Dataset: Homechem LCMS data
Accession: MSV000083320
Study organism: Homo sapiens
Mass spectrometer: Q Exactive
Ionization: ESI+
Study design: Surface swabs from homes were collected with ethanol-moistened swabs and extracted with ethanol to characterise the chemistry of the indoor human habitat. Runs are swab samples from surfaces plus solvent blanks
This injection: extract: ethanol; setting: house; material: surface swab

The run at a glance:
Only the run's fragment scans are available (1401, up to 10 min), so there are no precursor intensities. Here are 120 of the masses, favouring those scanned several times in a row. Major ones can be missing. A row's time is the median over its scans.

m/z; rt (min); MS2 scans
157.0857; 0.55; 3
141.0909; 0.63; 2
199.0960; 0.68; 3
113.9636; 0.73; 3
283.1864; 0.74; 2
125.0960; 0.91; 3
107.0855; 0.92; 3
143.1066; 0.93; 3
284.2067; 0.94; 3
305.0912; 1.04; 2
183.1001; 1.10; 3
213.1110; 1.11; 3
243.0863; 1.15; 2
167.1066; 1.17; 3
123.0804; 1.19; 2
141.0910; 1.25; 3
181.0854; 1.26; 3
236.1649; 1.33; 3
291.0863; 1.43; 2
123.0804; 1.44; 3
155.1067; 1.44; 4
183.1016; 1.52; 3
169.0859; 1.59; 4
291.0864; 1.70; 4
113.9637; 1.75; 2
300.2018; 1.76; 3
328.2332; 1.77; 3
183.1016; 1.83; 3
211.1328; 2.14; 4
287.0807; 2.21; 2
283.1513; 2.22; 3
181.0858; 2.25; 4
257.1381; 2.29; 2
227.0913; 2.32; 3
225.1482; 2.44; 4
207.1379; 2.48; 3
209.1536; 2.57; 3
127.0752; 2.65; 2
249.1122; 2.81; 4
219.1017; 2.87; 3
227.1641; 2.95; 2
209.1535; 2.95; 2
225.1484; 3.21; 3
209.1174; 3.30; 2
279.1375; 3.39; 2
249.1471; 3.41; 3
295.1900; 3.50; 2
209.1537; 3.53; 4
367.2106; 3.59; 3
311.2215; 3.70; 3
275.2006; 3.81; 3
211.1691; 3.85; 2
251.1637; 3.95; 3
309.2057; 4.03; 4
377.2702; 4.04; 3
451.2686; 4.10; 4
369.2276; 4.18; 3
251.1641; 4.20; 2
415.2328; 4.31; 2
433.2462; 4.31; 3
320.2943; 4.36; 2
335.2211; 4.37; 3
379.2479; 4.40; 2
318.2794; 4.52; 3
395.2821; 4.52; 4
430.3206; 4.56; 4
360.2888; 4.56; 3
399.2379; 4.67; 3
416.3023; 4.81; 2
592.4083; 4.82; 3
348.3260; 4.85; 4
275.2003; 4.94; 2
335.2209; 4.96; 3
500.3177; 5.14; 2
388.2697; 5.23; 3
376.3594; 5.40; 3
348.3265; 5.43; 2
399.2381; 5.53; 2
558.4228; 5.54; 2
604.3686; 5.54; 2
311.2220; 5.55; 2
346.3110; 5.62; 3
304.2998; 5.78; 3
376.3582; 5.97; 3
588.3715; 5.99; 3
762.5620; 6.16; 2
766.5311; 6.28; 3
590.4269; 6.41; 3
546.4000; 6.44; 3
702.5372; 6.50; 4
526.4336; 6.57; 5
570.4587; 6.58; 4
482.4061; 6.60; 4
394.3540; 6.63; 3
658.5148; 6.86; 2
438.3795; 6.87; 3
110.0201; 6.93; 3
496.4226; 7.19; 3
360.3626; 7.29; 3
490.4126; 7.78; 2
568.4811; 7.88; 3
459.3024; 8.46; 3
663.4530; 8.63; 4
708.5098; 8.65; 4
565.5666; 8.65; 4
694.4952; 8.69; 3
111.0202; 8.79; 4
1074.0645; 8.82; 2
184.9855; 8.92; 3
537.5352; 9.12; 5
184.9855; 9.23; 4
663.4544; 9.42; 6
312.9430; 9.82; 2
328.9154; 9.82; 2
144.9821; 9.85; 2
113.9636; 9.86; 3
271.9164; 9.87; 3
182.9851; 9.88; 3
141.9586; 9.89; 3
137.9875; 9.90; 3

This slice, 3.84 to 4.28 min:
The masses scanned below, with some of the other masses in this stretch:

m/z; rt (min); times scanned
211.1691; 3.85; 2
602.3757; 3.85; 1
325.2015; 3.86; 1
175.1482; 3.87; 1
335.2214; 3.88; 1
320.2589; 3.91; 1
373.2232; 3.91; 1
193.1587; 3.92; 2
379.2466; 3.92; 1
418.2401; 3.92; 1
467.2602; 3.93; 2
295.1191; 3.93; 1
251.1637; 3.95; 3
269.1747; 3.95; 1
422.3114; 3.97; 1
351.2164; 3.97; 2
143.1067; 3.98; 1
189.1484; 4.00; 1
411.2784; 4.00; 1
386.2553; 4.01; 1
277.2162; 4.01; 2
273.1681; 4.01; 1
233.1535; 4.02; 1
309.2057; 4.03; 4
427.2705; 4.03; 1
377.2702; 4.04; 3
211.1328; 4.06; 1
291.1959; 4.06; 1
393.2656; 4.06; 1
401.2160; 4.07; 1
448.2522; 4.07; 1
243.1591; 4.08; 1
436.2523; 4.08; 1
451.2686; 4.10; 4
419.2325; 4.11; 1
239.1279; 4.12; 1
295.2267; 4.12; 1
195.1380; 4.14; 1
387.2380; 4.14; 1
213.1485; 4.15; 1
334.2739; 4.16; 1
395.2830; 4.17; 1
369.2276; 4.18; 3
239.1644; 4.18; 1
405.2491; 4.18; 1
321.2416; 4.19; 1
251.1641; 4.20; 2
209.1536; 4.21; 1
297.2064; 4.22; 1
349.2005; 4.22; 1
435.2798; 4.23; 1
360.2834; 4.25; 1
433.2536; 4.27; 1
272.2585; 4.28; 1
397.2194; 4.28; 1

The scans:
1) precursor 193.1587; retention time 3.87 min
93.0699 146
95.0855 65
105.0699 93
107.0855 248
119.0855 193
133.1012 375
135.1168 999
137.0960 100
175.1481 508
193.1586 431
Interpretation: Ion formula C13H21O+; adduct and structure open. Estimated probability 1.00.
Peak formulas, by exact mass: 93.0699: C7H9+; 95.0855: C7H11+ loss of C6H10O; 105.0699: C8H9+ loss of C5H12O; 107.0855: C8H11+ loss of C5H10O; 119.0855: C9H11+ loss of C4H10O; 133.1012: C10H13+ loss of C3H8O; 135.1168: C10H15+ loss of C3H6O; 137.0960: C9H13O+ loss of C4H8; 175.1481: C13H19+ loss of H2O; 193.1586: C13H21O+ precursor

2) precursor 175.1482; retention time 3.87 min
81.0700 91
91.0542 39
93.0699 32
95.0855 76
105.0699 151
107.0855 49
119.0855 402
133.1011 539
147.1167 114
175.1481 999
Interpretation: Ion formula C13H19+; adduct and structure open. Estimated probability 1.00.
Peak formulas, by exact mass: 81.0700: C6H9+ loss of C7H10; 91.0542: C7H7+ loss of C6H12; 93.0699: C7H9+ loss of C6H10; 95.0855: C7H11+ loss of C6H8; 105.0699: C8H9+ loss of C5H10; 107.0855: C8H11+ loss of C5H8; 119.0855: C9H11+ loss of C4H8; 133.1011: C10H13+ loss of C3H6; 147.1167: C11H15+ loss of C2H4; 175.1481: C13H19+ precursor

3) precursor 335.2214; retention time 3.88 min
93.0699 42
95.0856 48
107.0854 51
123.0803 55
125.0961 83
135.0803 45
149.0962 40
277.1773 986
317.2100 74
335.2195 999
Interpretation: Low-mass fragments fit 125.0961 C8H13O+, 123.0803 C8H11O+, 107.0854 C8H11+.

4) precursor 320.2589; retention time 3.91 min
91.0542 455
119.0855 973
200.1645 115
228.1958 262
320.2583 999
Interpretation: Likely formula C20H33NO2 ([M+H]+, ion C20H34NO2+). Estimated probability 0.71.
Peak formulas, by exact mass: 91.0542: C7H7+; 119.0855: C9H11+; 200.1645: C11H22NO2+; 228.1958: C13H26NO2+ loss of C7H8; 320.2583: C20H34NO2+ precursor

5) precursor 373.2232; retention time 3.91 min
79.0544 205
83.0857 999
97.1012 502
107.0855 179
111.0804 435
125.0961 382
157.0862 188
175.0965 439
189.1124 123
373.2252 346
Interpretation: Best ion formula, uncertain: C19H33O7+. This scan alone may not settle the call. Estimated probability 0.83.
Peak formulas, by exact mass: 79.0544: C6H7+; 83.0857: C6H11+; 97.1012: C7H13+; 107.0855: C8H11+; 111.0804: C7H11O+; 125.0961: C8H13O+; 157.0862: C8H13O3+; 175.0965: C8H15O4+; 189.1124: C9H17O4+; 373.2252: C19H33O7+ precursor

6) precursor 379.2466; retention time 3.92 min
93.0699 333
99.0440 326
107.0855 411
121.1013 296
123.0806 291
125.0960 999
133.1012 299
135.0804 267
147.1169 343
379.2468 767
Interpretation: Likely formula C22H34O5 ([M+H]+, ion C22H35O5+). Estimated probability 0.80.
Peak formulas, by exact mass: 93.0699: C7H9+; 99.0440: C5H7O2+; 107.0855: C8H11+; 121.1013: C9H13+; 123.0806: C8H11O+; 125.0960: C8H13O+; 133.1012: C10H13+; 135.0804: C9H11O+; 147.1169: C11H15+; 379.2468: C22H35O5+ precursor

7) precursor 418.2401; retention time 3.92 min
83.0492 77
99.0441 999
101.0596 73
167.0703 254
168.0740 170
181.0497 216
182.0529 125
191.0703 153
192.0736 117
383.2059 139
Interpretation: Low-mass fragments fit 101.0596 C5H9O2+, 99.0441 C5H7O2+, 83.0492 C5H7O+.

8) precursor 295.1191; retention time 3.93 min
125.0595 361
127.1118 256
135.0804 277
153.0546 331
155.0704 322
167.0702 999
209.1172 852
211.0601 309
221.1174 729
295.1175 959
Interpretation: Best ion formula, uncertain: C15H19O6+. Estimated probability 0.79.
Peak formulas, by exact mass: 125.0595: C7H9O2+; 127.1118: C8H15O+; 135.0804: C9H11O+; 153.0546: C8H9O3+; 155.0704: C8H11O3+; 167.0702: C9H11O3+; 209.1172: C12H17O3+ loss of C3H2O3; 211.0601: C10H11O5+ loss of C5H8O; 221.1174: C13H17O3+ loss of C2H2O3; 295.1175: C15H19O6+ precursor
Possible structures for C15H18O6 [M+H]+ (probability): 12% Tutin, C=C(C)C1C2OC(=O)C1C1(O)C3OC3C3(CO3)C1(C)C2O; 4% Corianin, C=C(C)C1C2OC(=O)C1C1(O)C3OC3C3(O)COC2C31C; 84% something else

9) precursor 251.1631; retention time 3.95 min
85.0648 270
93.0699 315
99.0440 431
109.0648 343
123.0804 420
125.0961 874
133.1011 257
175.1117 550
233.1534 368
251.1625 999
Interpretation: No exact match. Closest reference: Dihydroartemisinin, CC1CCC2C(C)C(O)OC3OC4(C)CCC1C32OO4 ([M+H-2H2O]+ 249.1485), shifted by +2.0157 (+H2). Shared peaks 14, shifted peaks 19. That gives C15H23O3+. The link is tentative.
Peak formulas, by exact mass: 85.0648: C5H9O+; 93.0699: C7H9+; 109.0648: C7H9O+; 123.0804: C8H11O+; 125.0961: C8H13O+; 133.1011: C10H13+; 175.1117: C12H15O+ loss of C3H8O2; 233.1534: C15H21O2+ loss of H2O; 251.1625: C15H23O3+ precursor

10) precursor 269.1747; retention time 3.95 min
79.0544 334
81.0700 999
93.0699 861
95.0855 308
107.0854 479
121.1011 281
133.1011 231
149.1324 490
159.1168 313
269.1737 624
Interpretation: Ion formula C15H25O4+; adduct and structure open. Estimated probability 1.00.
Peak formulas, by exact mass: 79.0544: C6H7+; 81.0700: C6H9+; 93.0699: C7H9+; 95.0855: C7H11+; 107.0854: C8H11+; 121.1011: C9H13+; 133.1011: C10H13+; 149.1324: C11H17+; 159.1168: C12H15+; 269.1737: C15H25O4+ precursor

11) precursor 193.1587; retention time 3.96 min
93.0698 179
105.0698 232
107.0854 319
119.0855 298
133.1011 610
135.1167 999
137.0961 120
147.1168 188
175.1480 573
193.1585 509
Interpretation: Likely formula C13H20O ([M+H]+, ion C13H21O+). Estimated probability 0.78.
Peak formulas, by exact mass: 93.0698: C7H9+; 105.0698: C8H9+ loss of C5H12O; 107.0854: C8H11+ loss of C5H10O; 119.0855: C9H11+ loss of C4H10O; 133.1011: C10H13+ loss of C3H8O; 135.1167: C10H15+ loss of C3H6O; 137.0961: C9H13O+ loss of C4H8; 147.1168: C11H15+ loss of C2H6O; 175.1480: C13H19+ loss of H2O; 193.1585: C13H21O+ precursor
Possible structures for C13H20O [M+H]+ (probability): 10% Ionone, CC(=O)C=CC1C(C)=CCCC1(C)C; 5% 1-(3-methyl-6-prop-1-en-2-ylcyclohex-2-en-1-yl)propan-2-one, C=C(C)C1CCC(C)=CC1CC(C)=O; 4% pseudoionone, CC(=O)C=CC=C(C)CCC=C(C)C; 81% something else

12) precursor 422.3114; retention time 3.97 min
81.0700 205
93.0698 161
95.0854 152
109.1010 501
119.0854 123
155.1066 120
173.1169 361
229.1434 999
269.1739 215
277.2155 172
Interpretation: Tentatively the lipid MG 18:1;O3 (C21H40O7, [M+NH4]+). Estimated probability 0.67.
Peak formulas, by exact mass: 81.0700: C6H9+; 93.0698: C7H9+; 95.0854: C7H11+; 109.1010: C8H13+; 119.0854: C9H11+; 155.1066: C9H15O2+; 173.1169: C9H17O3+; 229.1434: C12H21O4+; 277.2155: C18H29O2+

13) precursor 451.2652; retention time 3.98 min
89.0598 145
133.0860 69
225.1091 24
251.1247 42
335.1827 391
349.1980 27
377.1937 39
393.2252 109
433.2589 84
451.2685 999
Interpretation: Best ion formula, uncertain: C23H40NaO7+. Estimated probability 0.59.
Peak formulas, by exact mass: 89.0598: C4H9O2+; 133.0860: C6H13O3+; 225.1091: C10H18NaO4+; 251.1247: C12H20NaO4+; 335.1827: C17H28NaO5+; 349.1980: C18H30NaO5+; 377.1937: C19H30NaO6+ loss of C4H10O; 393.2252: C20H34NaO6+ loss of C3H6O; 451.2685: C23H40NaO7+ precursor

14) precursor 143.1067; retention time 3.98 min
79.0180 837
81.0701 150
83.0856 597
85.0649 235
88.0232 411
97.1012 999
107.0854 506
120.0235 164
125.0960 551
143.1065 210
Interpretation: Likely formula C8H14O2 ([M+H]+, ion C8H15O2+). Estimated probability 0.90.
Peak formulas, by exact mass: 81.0701: C6H9+ loss of C2H6O2; 83.0856: C6H11+ loss of C2H4O2; 85.0649: C5H9O+ loss of C3H6O; 97.1012: C7H13+ loss of CH2O2; 107.0854: C8H11+ loss of 2 H2O; 125.0960: C8H13O+ loss of H2O; 143.1065: C8H15O2+ precursor
Possible structures for C8H14O2 [M+H]+ (probability): 8% octane-2,7-dione, CC(=O)CCCCC(C)=O; 4% 3-methylheptane-2,6-dione, CC(=O)CCC(C)C(C)=O; 3% 2-methyl-6-oxoheptanal, CC(=O)CCCC(C)C=O; 85% something else

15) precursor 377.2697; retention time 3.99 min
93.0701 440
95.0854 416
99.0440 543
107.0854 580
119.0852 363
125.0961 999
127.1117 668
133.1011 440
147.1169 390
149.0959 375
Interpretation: Best ion formula, uncertain: C23H37O4+. This ion alone may not settle the call. Estimated probability 0.65.
Peak formulas, by exact mass: 93.0701: C7H9+; 95.0854: C7H11+; 99.0440: C5H7O2+; 107.0854: C8H11+; 119.0852: C9H11+; 125.0961: C8H13O+; 127.1117: C8H15O+; 133.1011: C10H13+; 147.1169: C11H15+; 149.0959: C10H13O+

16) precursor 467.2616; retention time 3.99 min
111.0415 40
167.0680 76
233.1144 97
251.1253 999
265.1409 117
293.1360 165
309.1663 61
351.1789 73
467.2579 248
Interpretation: Best ion formula, uncertain: C23H40NaO8+. Estimated probability 0.70.
Peak formulas, by exact mass: 111.0415: C4H8NaO2+; 167.0680: C7H12NaO3+; 233.1144: C12H18NaO3+; 251.1253: C12H20NaO4+; 265.1409: C13H22NaO4+; 293.1360: C14H22NaO5+; 309.1663: C15H26NaO5+; 351.1789: C17H28NaO6+; 467.2579: C23H40NaO8+ precursor

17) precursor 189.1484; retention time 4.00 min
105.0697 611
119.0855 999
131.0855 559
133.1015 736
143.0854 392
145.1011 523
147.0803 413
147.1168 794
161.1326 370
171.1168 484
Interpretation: Likely formula C10H20O3 ([M+H]+, ion C10H21O3+).

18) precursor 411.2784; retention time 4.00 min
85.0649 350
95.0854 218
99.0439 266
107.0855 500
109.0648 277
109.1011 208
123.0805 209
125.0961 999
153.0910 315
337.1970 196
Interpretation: Low-mass fragments fit 125.0961 C8H13O+, 123.0805 C8H11O+, 109.1011 C8H13+, 109.0648 C7H9O+, 107.0855 C8H11+, 99.0439 C5H7O2+, 95.0854 C7H11+, 85.0649 C5H9O+.

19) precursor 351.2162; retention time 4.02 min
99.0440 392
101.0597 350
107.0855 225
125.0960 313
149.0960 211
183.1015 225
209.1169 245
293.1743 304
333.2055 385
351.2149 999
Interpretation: Ion formula C20H31O5+; adduct and structure open. Estimated probability 1.00.
Peak formulas, by exact mass: 99.0440: C5H7O2+; 101.0597: C5H9O2+; 107.0855: C8H11+; 125.0960: C8H13O+; 149.0960: C10H13O+; 183.1015: C10H15O3+; 209.1169: C12H17O3+; 293.1743: C17H25O4+ loss of C3H6O; 333.2055: C20H29O4+ loss of H2O; 351.2149: C20H31O5+ precursor

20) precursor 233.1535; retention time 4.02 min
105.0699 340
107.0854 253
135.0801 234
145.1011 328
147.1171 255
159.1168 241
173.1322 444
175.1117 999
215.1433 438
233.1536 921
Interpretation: Ion formula C15H21O2+; adduct and structure open. Estimated probability 1.00.
Peak formulas, by exact mass: 105.0699: C8H9+; 107.0854: C8H11+; 135.0801: C9H11O+ loss of C6H10O; 145.1011: C11H13+ loss of C4H8O2; 147.1171: C11H15+ loss of C4H6O2; 159.1168: C12H15+ loss of C3H6O2; 173.1322: C13H17+ loss of C2H4O2; 175.1117: C12H15O+ loss of C3H6O; 215.1433: C15H19O+ loss of H2O; 233.1536: C15H21O2+ precursor

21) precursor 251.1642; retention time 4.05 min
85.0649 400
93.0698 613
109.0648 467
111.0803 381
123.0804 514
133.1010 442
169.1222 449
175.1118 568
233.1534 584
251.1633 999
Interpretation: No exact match. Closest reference: Dihydroartemisinin, CC1CCC2C(C)C(O)OC3OC4(C)CCC1C32OO4 ([M+H-2H2O]+ 249.1485), shifted by +2.0157 (+H2). (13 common, 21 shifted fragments) That gives C15H23O3+. The scaffold is a hypothesis.
Peak formulas, by exact mass: 85.0649: C5H9O+; 93.0698: C7H9+; 109.0648: C7H9O+; 111.0803: C7H11O+; 123.0804: C8H11O+; 133.1010: C10H13+; 175.1118: C12H15O+ loss of C3H8O2; 233.1534: C15H21O2+ loss of H2O; 251.1633: C15H23O3+ precursor

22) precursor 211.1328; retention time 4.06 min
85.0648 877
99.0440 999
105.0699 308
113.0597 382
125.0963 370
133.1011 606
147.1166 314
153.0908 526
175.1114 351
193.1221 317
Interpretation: Ion formula C12H19O3+; adduct and structure open. Estimated probability 1.00.
Peak formulas, by exact mass: 85.0648: C5H9O+; 99.0440: C5H7O2+; 105.0699: C8H9+; 113.0597: C6H9O2+ loss of C6H10O; 125.0963: C8H13O+ loss of C4H6O2; 133.1011: C10H13+ loss of C2H6O3; 147.1166: C11H15+ loss of CH2O2 + H2O; 153.0908: C9H13O2+ loss of C3H6O; 175.1114: C12H15O+ loss of 2 H2O; 193.1221: C12H17O2+ loss of H2O

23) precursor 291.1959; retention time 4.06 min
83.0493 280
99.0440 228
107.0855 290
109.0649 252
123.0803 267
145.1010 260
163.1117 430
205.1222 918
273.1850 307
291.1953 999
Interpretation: Ion formula C18H27O3+; adduct and structure open. Estimated probability 1.00.
Peak formulas, by exact mass: 83.0493: C5H7O+; 99.0440: C5H7O2+; 107.0855: C8H11+; 109.0649: C7H9O+; 123.0803: C8H11O+; 145.1010: C11H13+; 163.1117: C11H15O+; 205.1222: C13H17O2+ loss of C5H10O; 273.1850: C18H25O2+ loss of H2O; 291.1953: C18H27O3+ precursor

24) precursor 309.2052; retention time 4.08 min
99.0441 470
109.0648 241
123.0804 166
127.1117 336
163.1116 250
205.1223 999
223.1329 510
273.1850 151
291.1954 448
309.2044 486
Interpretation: Ion formula C18H29O4+; adduct and structure open. Estimated probability 0.99.
Peak formulas, by exact mass: 99.0441: C5H7O2+; 109.0648: C7H9O+; 123.0804: C8H11O+; 127.1117: C8H15O+; 163.1116: C11H15O+; 205.1223: C13H17O2+; 223.1329: C13H19O3+ loss of C5H10O; 273.1850: C18H25O2+ loss of 2 H2O; 291.1954: C18H27O3+ loss of H2O; 309.2044: C18H29O4+ precursor

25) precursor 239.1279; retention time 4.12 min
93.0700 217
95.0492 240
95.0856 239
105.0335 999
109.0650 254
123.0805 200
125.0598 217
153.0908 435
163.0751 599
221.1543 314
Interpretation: Likely formula C13H18O4 ([M+H]+, ion C13H19O4+). Estimated probability 0.94.
Peak formulas, by exact mass: 93.0700: C7H9+; 95.0492: C6H7O+; 95.0856: C7H11+; 105.0335: C7H5O+; 109.0650: C7H9O+; 123.0805: C8H11O+; 125.0598: C7H9O2+; 153.0908: C9H13O2+ loss of C4H6O2; 163.0751: C10H11O2+ loss of C3H8O2

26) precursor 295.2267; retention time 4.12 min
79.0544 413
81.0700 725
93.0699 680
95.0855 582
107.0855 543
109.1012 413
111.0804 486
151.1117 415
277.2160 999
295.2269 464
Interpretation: Ion formula C18H31O3+; adduct and structure open. Estimated probability 1.00.
Peak formulas, by exact mass: 79.0544: C6H7+; 81.0700: C6H9+; 93.0699: C7H9+; 95.0855: C7H11+; 107.0855: C8H11+; 109.1012: C8H13+; 111.0804: C7H11O+; 151.1117: C10H15O+; 277.2160: C18H29O2+ loss of H2O; 295.2269: C18H31O3+ precursor

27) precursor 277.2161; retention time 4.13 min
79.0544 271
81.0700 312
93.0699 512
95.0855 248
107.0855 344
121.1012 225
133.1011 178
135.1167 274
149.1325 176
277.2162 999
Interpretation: Ion formula C18H29O2+; adduct and structure open. Estimated probability 1.00.
Peak formulas, by exact mass: 79.0544: C6H7+; 81.0700: C6H9+; 93.0699: C7H9+; 95.0855: C7H11+; 107.0855: C8H11+; 121.1012: C9H13+; 133.1011: C10H13+; 135.1167: C10H15+; 149.1325: C11H17+; 277.2162: C18H29O2+ precursor

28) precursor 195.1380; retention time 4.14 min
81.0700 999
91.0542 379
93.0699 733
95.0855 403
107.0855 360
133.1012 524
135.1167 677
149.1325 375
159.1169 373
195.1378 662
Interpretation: Ion formula C12H19O2+; adduct and structure open. Estimated probability 1.00.
Peak formulas, by exact mass: 81.0700: C6H9+; 91.0542: C7H7+; 93.0699: C7H9+; 95.0855: C7H11+; 107.0855: C8H11+ loss of C4H8O2; 133.1012: C10H13+ loss of C2H6O2; 135.1167: C10H15+ loss of C2H4O2; 149.1325: C11H17+ loss of CH2O2; 159.1169: C12H15+ loss of 2 H2O; 195.1378: C12H19O2+ precursor

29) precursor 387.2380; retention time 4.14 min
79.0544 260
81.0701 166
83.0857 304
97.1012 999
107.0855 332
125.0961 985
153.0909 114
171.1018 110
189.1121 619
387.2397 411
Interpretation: Likely formula C20H34O7 ([M+H]+, ion C20H35O7+). Estimated probability 0.92.
Peak formulas, by exact mass: 79.0544: C6H7+; 81.0701: C6H9+; 83.0857: C6H11+; 97.1012: C7H13+; 107.0855: C8H11+; 125.0961: C8H13O+; 153.0909: C9H13O2+; 171.1018: C9H15O3+; 189.1121: C9H17O4+; 387.2397: C20H35O7+ precursor
Possible structures for C20H34O7 [M+H]+ (probability): 14% CCOC(=O)CCCCCCCC(=O)OC(=O)CCCCCCCC(=O)O (in silico); 86% something else

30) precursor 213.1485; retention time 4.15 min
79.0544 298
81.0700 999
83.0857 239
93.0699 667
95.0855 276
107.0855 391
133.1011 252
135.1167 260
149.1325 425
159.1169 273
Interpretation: Ion formula C12H21O3+; adduct and structure open. Estimated probability 1.00.
Peak formulas, by exact mass: 79.0544: C6H7+; 81.0700: C6H9+; 83.0857: C6H11+; 93.0699: C7H9+; 95.0855: C7H11+; 107.0855: C8H11+; 133.1011: C10H13+; 135.1167: C10H15+ loss of C2H6O3; 149.1325: C11H17+ loss of CH2O2 + H2O; 159.1169: C12H15+ loss of 3 H2O

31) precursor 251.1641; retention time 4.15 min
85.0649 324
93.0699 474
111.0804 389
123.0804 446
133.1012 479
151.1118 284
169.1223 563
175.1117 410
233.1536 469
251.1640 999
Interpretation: Ion formula C15H23O3+; adduct and structure open. Estimated probability 1.00.
Peak formulas, by exact mass: 85.0649: C5H9O+; 93.0699: C7H9+; 111.0804: C7H11O+; 123.0804: C8H11O+; 133.1012: C10H13+; 151.1118: C10H15O+; 169.1223: C10H17O2+ loss of C5H6O; 175.1117: C12H15O+ loss of C3H8O2; 233.1536: C15H21O2+ loss of H2O; 251.1640: C15H23O3+ precursor

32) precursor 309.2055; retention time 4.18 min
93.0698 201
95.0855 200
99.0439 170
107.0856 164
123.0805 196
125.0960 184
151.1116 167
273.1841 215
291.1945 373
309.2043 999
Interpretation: Ion formula C18H29O4+; adduct and structure open. Estimated probability 1.00.
Peak formulas, by exact mass: 93.0698: C7H9+; 95.0855: C7H11+; 99.0439: C5H7O2+; 107.0856: C8H11+; 123.0805: C8H11O+; 125.0960: C8H13O+; 151.1116: C10H15O+; 273.1841: C18H25O2+ loss of 2 H2O; 291.1945: C18H27O3+ loss of H2O; 309.2043: C18H29O4+ precursor

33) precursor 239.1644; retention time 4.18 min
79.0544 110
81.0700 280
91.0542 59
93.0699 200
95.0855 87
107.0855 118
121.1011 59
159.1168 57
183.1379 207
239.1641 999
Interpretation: Ion formula C14H23O3+; adduct and structure open. Estimated probability 1.00.
Peak formulas, by exact mass: 79.0544: C6H7+; 81.0700: C6H9+; 91.0542: C7H7+; 93.0699: C7H9+; 95.0855: C7H11+; 107.0855: C8H11+; 121.1011: C9H13+; 159.1168: C12H15+; 183.1379: C11H19O2+ loss of C3H4O; 239.1641: C14H23O3+ precursor

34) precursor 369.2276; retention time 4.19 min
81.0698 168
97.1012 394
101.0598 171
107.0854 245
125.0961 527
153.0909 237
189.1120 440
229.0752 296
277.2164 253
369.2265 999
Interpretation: Comes out with scan 29, and the two masses fit one molecule, C20H34O7, as [M+H]+ there and [M+H-H2O]+ here. So this ion is probably C20H33O6+.
Peak formulas, by exact mass: 81.0698: C6H9+; 97.1012: C7H13+; 101.0598: C5H9O2+; 107.0854: C8H11+; 125.0961: C8H13O+; 153.0909: C9H13O2+; 189.1120: C9H17O4+; 277.2164: C18H29O2+ loss of C2H4O4; 369.2265: C20H33O6+ precursor

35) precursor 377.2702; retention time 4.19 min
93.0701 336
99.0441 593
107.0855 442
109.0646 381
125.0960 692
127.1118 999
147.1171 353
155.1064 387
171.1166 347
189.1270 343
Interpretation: Best ion formula, uncertain: C23H37O4+. This ion alone may not settle the call. Estimated probability 0.70.
Peak formulas, by exact mass: 93.0701: C7H9+; 99.0441: C5H7O2+; 107.0855: C8H11+; 109.0646: C7H9O+; 125.0960: C8H13O+; 127.1118: C8H15O+; 147.1171: C11H15+; 155.1064: C9H15O2+; 171.1166: C13H15+; 189.1270: C13H17O+

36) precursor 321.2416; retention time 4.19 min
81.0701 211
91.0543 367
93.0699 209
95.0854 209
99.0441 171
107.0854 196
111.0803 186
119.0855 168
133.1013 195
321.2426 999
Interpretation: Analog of FA 18:4; mass difference +44.0262, +C2H4O. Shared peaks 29, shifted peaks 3. Formula C20H32O3, [M+H]+. The scaffold is a hypothesis.
Peak formulas, by exact mass: 81.0701: C6H9+; 91.0543: C7H7+; 93.0699: C7H9+; 95.0854: C7H11+; 99.0441: C5H7O2+; 107.0854: C8H11+; 111.0803: C7H11O+; 119.0855: C9H11+; 133.1013: C10H13+; 321.2426: C20H33O3+ precursor

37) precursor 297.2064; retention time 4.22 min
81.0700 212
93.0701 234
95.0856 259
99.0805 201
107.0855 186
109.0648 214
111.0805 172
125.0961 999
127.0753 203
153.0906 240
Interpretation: Ion formula C17H29O4+; adduct and structure open. Estimated probability 0.97.
Peak formulas, by exact mass: 81.0700: C6H9+; 93.0701: C7H9+; 95.0856: C7H11+; 99.0805: C6H11O+; 107.0855: C8H11+; 109.0648: C7H9O+; 111.0805: C7H11O+; 125.0961: C8H13O+; 127.0753: C7H11O2+; 153.0906: C9H13O2+

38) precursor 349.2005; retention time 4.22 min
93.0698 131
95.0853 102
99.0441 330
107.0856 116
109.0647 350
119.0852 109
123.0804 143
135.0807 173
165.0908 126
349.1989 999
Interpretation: Ion formula C20H29O5+; adduct and structure open. May be an in-source fragment. Estimated probability 0.95.
Peak formulas, by exact mass: 93.0698: C7H9+; 95.0853: C7H11+; 99.0441: C5H7O2+; 107.0856: C8H11+; 109.0647: C7H9O+; 119.0852: C9H11+; 123.0804: C8H11O+; 135.0807: C9H11O+; 165.0908: C10H13O2+; 349.1989: C20H29O5+ precursor

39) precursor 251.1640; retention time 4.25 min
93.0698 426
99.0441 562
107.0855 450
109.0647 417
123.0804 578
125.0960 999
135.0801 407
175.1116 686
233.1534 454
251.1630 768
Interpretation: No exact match. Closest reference: Eremofortin B, C=C(C)C1CC2(C)C(=CC1=O)C1OC1C(O)C2C ([M+H]+ 249.1485), shifted by +2.0157 (+H2). 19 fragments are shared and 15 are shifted. Formula C15H22O3, [M+H]+. Treat the relationship as a lead only.
Peak formulas, by exact mass: 93.0698: C7H9+; 107.0855: C8H11+; 109.0647: C7H9O+; 123.0804: C8H11O+; 125.0960: C8H13O+; 135.0801: C9H11O+; 175.1116: C12H15O+ loss of C3H8O2; 251.1630: C15H23O3+ precursor

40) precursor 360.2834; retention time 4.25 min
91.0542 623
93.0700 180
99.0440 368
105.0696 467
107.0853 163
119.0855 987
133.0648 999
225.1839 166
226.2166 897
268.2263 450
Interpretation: Low-mass fragments fit 119.0855 C9H11+, 107.0853 C8H11+, 105.0696 C8H9+, 99.0440 C5H7O2+, 93.0700 C7H9+, 91.0542 C7H7+.

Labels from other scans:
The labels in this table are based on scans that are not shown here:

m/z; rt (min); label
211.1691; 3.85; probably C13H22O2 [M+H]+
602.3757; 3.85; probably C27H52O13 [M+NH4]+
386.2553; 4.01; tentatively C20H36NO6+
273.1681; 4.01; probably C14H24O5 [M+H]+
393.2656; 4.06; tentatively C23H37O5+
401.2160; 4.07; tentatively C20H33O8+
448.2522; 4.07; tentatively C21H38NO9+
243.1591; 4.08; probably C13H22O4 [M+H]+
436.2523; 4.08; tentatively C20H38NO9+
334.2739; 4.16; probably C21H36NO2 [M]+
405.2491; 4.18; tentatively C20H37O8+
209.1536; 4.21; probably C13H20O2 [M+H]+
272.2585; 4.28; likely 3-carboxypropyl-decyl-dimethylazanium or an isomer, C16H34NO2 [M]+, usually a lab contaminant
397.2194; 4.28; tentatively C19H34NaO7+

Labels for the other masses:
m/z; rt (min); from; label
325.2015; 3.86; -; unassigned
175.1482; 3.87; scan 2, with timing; probably [M+H-2H2O]+ of the molecule that gives 211.1691 (C13H22O2)
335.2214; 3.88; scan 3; unassigned
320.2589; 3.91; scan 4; probably C20H33NO2 [M+H]+
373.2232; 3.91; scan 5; tentatively C19H33O7+
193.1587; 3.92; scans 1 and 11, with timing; probably [M+H-H2O]+ of the molecule that gives 211.1691 (C13H22O2)
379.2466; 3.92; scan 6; probably C22H34O5 [M+H]+
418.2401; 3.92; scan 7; unassigned
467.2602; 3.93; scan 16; tentatively C23H40NaO8+
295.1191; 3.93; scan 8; tentatively C15H19O6+
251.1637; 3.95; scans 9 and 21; C15H23O3+
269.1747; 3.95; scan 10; C15H25O4+
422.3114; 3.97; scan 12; tentatively MG 18:1;O3, C21H40O7 [M+NH4]+
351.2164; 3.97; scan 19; C20H31O5+
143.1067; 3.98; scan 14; probably C8H14O2 [M+H]+
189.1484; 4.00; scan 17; probably C10H20O3 [M+H]+
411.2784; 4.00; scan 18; unassigned
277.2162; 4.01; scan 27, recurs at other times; C18H29O2+ (perhaps background, or a peak's tail)
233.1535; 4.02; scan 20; C15H21O2+
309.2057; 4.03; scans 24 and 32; C18H29O4+
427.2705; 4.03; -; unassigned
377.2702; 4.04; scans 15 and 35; tentatively C23H37O4+
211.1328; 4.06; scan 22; C12H19O3+
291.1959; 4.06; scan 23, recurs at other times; C18H27O3+ (perhaps background, or a peak's tail)
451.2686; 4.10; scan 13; tentatively C23H40NaO7+
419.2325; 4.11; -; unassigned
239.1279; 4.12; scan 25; probably C13H18O4 [M+H]+
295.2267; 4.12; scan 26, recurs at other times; C18H31O3+ (perhaps background, or a peak's tail)
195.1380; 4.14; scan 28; C12H19O2+
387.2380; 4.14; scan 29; probably C20H34O7 [M+H]+
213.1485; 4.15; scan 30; C12H21O3+
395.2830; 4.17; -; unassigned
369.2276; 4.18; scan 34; probably C20H33O6+
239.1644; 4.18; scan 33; C14H23O3+
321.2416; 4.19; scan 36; probably C20H32O3 [M+H]+
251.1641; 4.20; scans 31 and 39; probably C15H22O3 [M+H]+
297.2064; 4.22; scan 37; C17H29O4+
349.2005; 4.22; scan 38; probably C20H29O5+
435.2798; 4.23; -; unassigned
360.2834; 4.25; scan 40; unassigned
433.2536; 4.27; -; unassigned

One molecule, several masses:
- At 3.85 min, 3 masses probably come from one molecule, C13H22O2: 211.1691 [M+H]+, 193.1587 [M+H-H2O]+ and 175.1482 [M+H-2H2O]+.